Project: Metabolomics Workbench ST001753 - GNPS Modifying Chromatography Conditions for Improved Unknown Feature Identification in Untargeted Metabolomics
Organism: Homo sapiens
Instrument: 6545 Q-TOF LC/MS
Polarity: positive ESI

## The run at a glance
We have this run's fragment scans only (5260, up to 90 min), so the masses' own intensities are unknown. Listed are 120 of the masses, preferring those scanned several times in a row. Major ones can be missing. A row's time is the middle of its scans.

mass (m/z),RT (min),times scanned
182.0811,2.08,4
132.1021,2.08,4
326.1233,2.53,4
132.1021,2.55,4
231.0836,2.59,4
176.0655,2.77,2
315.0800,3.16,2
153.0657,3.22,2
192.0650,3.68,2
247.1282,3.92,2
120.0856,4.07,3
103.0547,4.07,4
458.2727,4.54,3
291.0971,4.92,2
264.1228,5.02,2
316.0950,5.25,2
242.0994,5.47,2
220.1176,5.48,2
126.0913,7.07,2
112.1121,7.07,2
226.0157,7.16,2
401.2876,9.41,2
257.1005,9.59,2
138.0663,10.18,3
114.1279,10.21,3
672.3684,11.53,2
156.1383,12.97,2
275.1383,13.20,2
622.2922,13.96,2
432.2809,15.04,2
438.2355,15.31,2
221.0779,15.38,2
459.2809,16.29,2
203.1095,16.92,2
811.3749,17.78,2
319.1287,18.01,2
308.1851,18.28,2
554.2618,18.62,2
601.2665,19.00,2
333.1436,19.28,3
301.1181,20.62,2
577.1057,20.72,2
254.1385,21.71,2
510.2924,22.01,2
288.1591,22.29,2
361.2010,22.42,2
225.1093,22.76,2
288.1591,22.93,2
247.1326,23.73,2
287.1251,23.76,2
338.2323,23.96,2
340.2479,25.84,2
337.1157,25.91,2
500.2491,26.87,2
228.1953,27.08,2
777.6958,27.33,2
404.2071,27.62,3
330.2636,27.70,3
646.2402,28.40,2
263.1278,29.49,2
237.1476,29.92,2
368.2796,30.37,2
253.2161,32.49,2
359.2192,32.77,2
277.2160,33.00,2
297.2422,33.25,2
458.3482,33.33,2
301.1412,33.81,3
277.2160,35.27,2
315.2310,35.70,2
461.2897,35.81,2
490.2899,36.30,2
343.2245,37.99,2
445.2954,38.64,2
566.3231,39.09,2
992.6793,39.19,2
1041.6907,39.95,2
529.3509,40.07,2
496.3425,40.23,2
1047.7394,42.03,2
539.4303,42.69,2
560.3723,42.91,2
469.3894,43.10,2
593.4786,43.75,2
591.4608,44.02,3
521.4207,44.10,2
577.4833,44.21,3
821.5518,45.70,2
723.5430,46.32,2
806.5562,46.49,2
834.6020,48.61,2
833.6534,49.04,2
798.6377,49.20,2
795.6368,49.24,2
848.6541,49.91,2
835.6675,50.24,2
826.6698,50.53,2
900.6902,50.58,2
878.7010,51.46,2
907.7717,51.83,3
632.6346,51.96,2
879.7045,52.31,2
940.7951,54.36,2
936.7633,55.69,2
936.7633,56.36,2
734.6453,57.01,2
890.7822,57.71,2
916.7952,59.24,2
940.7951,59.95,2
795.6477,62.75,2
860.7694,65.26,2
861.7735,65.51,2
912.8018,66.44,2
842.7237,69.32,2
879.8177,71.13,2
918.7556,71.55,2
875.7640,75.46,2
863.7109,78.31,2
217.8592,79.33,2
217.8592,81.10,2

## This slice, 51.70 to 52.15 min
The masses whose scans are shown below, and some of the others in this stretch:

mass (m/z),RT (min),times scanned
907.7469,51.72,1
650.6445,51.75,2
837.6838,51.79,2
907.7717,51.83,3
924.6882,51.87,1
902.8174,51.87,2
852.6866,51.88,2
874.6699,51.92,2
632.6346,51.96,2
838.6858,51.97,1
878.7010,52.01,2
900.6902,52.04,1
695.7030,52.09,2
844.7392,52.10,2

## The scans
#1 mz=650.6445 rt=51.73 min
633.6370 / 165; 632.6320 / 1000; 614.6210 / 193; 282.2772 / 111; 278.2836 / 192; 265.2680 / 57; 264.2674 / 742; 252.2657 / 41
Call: Level 3: Cer 18:1;O2/24:0 | C42H83NO3 | [M+H]+.
Peak assignments:
- 264.2674 = C18H34N+
- 278.2836 = C19H36N+
- 282.2772 = C18H36NO+
- 614.6210 = C42H80NO+ loss of 2 H2O
- 632.6320 = C42H82NO2+ loss of H2O

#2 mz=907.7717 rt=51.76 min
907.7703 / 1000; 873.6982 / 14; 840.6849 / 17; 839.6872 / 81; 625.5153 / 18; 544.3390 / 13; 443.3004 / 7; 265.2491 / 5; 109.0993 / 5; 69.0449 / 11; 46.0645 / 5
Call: Ion formula probably C57H104NaO6+.

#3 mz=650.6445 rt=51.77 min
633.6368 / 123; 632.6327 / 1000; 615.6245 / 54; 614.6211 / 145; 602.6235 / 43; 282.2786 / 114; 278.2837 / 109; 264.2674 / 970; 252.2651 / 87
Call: Fragments are those of a ceramide. Mass fits Cer 18:1;O2/24:0, C42H83NO3, as [M+H]+.
Peak assignments:
- 264.2674 = C18H34N+
- 278.2837 = C19H36N+
- 282.2786 = C18H36NO+
- 602.6235 = C41H80NO+ loss of CH4O2
- 614.6211 = C42H80NO+ loss of 2 H2O
- 632.6327 = C42H82NO2+ loss of H2O

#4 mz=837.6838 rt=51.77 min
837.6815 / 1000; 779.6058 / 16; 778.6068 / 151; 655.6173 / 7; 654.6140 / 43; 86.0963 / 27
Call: C47H95N2NaO6P+; most likely C47H95N2O6P as [M+Na]+. No structure assigned.
Peak assignments:
- 86.0963 = C5H12N+
- 778.6068 = C44H86NNaO6P+ loss of C3H9N
- 779.6058 = C43H85N2NaO6P+ loss of C4H10
- 837.6815 = C47H95N2NaO6P+ precursor

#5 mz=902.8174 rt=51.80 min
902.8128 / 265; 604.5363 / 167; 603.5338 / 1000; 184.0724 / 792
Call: Lipid: TG 54:3 (C57H104O6, [M+NH4]+). Only the total of carbons and double bonds is known.
Peak assignments:
- 603.5338 = C39H71O4+
- 902.8128 = C57H108NO6+ precursor

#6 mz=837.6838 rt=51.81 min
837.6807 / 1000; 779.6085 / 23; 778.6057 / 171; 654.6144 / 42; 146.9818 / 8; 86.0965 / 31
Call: C47H95N2NaO6P+; most likely C47H95N2O6P as [M+Na]+. No structure assigned. Likely class: Sphingolipids.
Peak assignments:
- 86.0965 = C5H12N+
- 146.9818 = C2H5NaO4P+
- 778.6057 = C44H86NNaO6P+ loss of C3H9N
- 837.6807 = C47H95N2NaO6P+ precursor

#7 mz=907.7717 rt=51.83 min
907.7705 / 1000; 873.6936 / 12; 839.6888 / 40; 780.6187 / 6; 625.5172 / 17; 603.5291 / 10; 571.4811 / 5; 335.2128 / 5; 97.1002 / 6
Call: Ion formula probably C57H104NaO6+.

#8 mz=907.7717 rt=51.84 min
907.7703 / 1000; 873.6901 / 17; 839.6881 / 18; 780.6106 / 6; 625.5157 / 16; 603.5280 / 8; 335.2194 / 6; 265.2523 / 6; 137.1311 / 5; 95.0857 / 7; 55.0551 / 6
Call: Ion formula probably C57H104NaO6+.
Peak assignments:
- 55.0551 = C4H7+
- 95.0857 = C7H11+
- 265.2523 = C18H33O+
- 603.5280 = C37H72NaO4+
- 907.7703 = C57H104NaO6+ precursor

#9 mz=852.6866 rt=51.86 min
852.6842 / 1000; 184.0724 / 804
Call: C50H95NO7P+; most likely C50H94NO7P as [M+H]+. No structure assigned. Likely class: Glycerophospholipids.
Peak assignments:
- 184.0724 = C5H15NO4P+
- 852.6842 = C50H95NO7P+ precursor

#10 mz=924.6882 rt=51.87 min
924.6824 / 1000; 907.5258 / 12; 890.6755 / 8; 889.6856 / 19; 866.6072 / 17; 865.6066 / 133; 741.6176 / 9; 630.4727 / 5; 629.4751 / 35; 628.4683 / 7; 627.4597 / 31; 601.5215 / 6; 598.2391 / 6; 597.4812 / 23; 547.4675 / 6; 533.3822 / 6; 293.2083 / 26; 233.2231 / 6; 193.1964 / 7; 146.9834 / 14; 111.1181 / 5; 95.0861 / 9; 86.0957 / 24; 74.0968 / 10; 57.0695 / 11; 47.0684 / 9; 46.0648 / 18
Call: Small ions: 95.0861 C7H11+, 86.0957 C5H12N+, 74.0968 C4H12N+, 57.0695 C4H9+, 46.0648 C2H8N+. Commonly read as 86.0957 (leucine or isoleucine immonium), though other structures fit. No formula scored well. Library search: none.

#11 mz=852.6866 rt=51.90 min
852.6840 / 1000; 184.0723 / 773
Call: C50H95NO7P+; most likely C50H94NO7P as [M+H]+. No structure assigned.
Peak assignments:
- 184.0723 = C5H15NO4P+
- 852.6840 = C50H95NO7P+ precursor

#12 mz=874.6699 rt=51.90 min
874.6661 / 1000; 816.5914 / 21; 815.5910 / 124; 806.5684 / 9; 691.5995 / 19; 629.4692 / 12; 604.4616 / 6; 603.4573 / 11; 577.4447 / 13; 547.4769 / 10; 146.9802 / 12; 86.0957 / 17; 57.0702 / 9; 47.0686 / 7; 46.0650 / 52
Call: Appears at about the same time as scan 9, and the two masses fit one molecule, C50H94NO7P, as [M+H]+ there and [M+Na]+ here. A weak lead: PC O-42:4, C50H94NO7P, [M+Na]+. Another ion of the same compound would help confirm this.
Peak assignments:
- 46.0650 = C2H8N+
- 57.0702 = C4H9+
- 86.0957 = C5H12N+
- 815.5910 = C47H85NaO7P+ loss of C3H9N
- 874.6661 = C50H94NNaO7P+ precursor

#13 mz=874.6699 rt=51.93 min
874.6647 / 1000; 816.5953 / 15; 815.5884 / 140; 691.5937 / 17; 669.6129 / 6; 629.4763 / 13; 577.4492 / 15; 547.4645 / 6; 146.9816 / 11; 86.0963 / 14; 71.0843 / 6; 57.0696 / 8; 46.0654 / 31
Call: Comes out with scan 9, and together they fit one molecule, C50H94NO7P, as [M+H]+ there and [M+Na]+ here. A weak lead: PC O-42:4, C50H94NO7P, [M+Na]+. Another ion of the same compound would help confirm this.
Peak assignments:
- 46.0654 = C2H8N+
- 57.0696 = C4H9+
- 86.0963 = C5H12N+
- 146.9816 = C2H5NaO4P+
- 669.6129 = C43H82NaO3+
- 815.5884 = C47H85NaO7P+ loss of C3H9N
- 816.5953 = C47H86NaO7P+•
- 874.6647 = C50H94NNaO7P+ precursor

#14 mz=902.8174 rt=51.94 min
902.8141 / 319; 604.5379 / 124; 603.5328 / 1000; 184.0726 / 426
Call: [M+NH4]+ of TG 54:3, C57H104O6 (rule-based lipid annotation).
Peak assignments:
- 603.5328 = C39H71O4+
- 902.8141 = C57H108NO6+ precursor

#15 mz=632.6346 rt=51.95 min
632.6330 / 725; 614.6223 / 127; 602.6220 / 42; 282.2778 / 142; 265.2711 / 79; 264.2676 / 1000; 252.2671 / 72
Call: Cer 18:1;O2/24:0, C42H83NO3, [M+H-H2O]+; ceramide by its class-specific fragments.
Peak assignments:
- 252.2671 = C17H34N+
- 264.2676 = C18H34N+
- 282.2778 = C18H36NO+
- 602.6220 = C41H80NO+ loss of CH2O
- 614.6223 = C42H80NO+ loss of H2O
- 632.6330 = C42H82NO2+ precursor

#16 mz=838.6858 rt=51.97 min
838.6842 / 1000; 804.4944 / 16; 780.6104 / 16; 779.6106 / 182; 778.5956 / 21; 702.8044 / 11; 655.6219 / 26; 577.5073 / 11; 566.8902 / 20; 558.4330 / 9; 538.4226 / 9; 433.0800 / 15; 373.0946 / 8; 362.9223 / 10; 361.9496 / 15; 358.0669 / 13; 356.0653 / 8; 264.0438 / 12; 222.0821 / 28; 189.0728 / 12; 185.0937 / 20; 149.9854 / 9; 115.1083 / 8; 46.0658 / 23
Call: Precursor loses C3H9N to 779.6106. Small ions: 46.0658 C2H8N+. No formula scored well. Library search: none.

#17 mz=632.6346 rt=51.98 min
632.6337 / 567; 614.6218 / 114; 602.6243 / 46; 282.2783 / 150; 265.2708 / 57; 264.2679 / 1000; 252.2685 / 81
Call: Lipid: Cer 18:1;O2/24:0 (C42H83NO3, [M+H-H2O]+).
Peak assignments:
- 252.2685 = C17H34N+
- 264.2679 = C18H34N+
- 282.2783 = C18H36NO+
- 602.6243 = C41H80NO+ loss of CH2O
- 614.6218 = C42H80NO+ loss of H2O
- 632.6337 = C42H82NO2+ precursor

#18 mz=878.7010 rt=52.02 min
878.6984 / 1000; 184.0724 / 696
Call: [M+H]+ of PC O-44:5, C52H96NO7P.
Peak assignments:
- 184.0724 = C5H15NO4P+
- 878.6984 = C52H97NO7P+ precursor

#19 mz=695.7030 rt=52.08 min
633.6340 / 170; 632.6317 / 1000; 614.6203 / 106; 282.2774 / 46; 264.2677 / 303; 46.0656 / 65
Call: C44H91N2O3+; most likely C44H87NO3 as [M+NH4]+. No structure assigned.
Peak assignments:
- 46.0656 = C2H8N+
- 264.2677 = C18H34N+
- 282.2774 = C18H36NO+
- 614.6203 = C42H80NO+
- 632.6317 = C42H82NO2+

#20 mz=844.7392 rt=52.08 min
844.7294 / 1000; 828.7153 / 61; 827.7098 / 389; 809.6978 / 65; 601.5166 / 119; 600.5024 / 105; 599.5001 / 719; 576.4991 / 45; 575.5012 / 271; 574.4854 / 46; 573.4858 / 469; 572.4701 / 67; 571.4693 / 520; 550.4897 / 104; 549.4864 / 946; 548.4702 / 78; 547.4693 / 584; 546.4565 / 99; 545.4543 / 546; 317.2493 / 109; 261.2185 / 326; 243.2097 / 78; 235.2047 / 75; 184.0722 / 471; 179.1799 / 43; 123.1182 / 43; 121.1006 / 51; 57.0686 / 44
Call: Lipid: TG 50:4 (C53H94O6, [M+NH4]+). Only the total of carbons and double bonds is known.
Peak assignments:
- 121.1006 = C9H13+
- 179.1799 = C13H23+
- 235.2047 = C16H27O+
- 243.2097 = C18H27+
- 545.4543 = C35H61O4+
- 547.4693 = C35H63O4+
- 549.4864 = C35H65O4+
- 571.4693 = C37H63O4+
- 573.4858 = C37H65O4+
- 575.5012 = C37H67O4+
- 576.4991 = C36H66NO4+
- 599.5001 = C39H67O4+
- 601.5166 = C39H69O4+
- 809.6978 = C53H93O5+ loss of H2O + NH3
- 827.7098 = C53H95O6+ loss of NH3
- 844.7294 = C53H98NO6+ precursor

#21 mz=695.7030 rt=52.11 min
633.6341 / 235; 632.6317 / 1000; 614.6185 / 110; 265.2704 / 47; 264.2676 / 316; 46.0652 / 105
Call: Candidate ion formulas, none certain: C44H91N2O3+ 0.69. Top candidate: [M+H]+ of C44H90N2O3. If C44H91N2O3+: assigned ions: 632.6317 C42H82NO2+, 264.2676 C18H34N+, 46.0652 C2H8N+. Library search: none.

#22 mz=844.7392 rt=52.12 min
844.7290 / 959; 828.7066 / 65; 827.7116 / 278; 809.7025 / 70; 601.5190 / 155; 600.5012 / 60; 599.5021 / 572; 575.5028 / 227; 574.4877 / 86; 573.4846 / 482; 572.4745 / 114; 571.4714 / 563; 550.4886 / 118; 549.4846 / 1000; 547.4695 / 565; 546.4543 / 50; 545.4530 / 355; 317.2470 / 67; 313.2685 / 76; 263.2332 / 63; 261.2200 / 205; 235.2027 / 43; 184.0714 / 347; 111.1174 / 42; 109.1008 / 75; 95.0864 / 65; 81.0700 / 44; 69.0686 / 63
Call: triacylglycerol; TG 50:4; C53H94O6; [M+NH4]+.
Peak assignments:
- 81.0700 = C6H9+
- 109.1008 = C8H13+
- 111.1174 = C8H15+
- 261.2200 = C18H29O+
- 317.2470 = C21H33O2+
- 545.4530 = C35H61O4+
- 547.4695 = C35H63O4+
- 549.4846 = C35H65O4+
- 571.4714 = C37H63O4+
- 573.4846 = C37H65O4+
- 575.5028 = C37H67O4+
- 599.5021 = C39H67O4+
- 601.5190 = C39H69O4+
- 809.7025 = C53H93O5+ loss of H2O + NH3
- 827.7116 = C53H95O6+ loss of NH3
- 828.7066 = C52H94NO6+ loss of CH4
- 844.7290 = C53H98NO6+ precursor

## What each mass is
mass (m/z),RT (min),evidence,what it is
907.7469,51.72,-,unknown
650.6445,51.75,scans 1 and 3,"Cer 18:1;O2/24:0, C42H83NO3 [M+H]+"
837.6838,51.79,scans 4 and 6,probably C47H95N2O6P [M+Na]+
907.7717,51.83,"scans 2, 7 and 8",tentatively C57H104NaO6+
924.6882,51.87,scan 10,unknown
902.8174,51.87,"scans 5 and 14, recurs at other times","TG 54:3, C57H104O6 [M+NH4]+ (perhaps background, or a peak's tail)"
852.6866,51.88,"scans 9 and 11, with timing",probably [M+H]+ of the molecule that gives 874.6699 (tentatively PC O-42:4)
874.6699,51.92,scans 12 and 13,"tentatively PC O-42:4, C50H94NO7P [M+Na]+"
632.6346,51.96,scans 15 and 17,"Cer 18:1;O2/24:0, C42H83NO3 [M+H-H2O]+"
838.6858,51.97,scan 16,unknown
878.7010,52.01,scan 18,"PC O-44:5, C52H96NO7P [M+H]+"
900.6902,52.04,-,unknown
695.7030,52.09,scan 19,probably C44H87NO3 [M+NH4]+
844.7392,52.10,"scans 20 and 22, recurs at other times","TG 50:4, C53H94O6 [M+NH4]+ (perhaps background, or a peak's tail)"

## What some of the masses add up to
- At 51.92 min, 2 masses probably come from one molecule, tentatively PC O-42:4 (C50H94NO7P): 874.6699 [M+Na]+ and 852.6866 [M+H]+.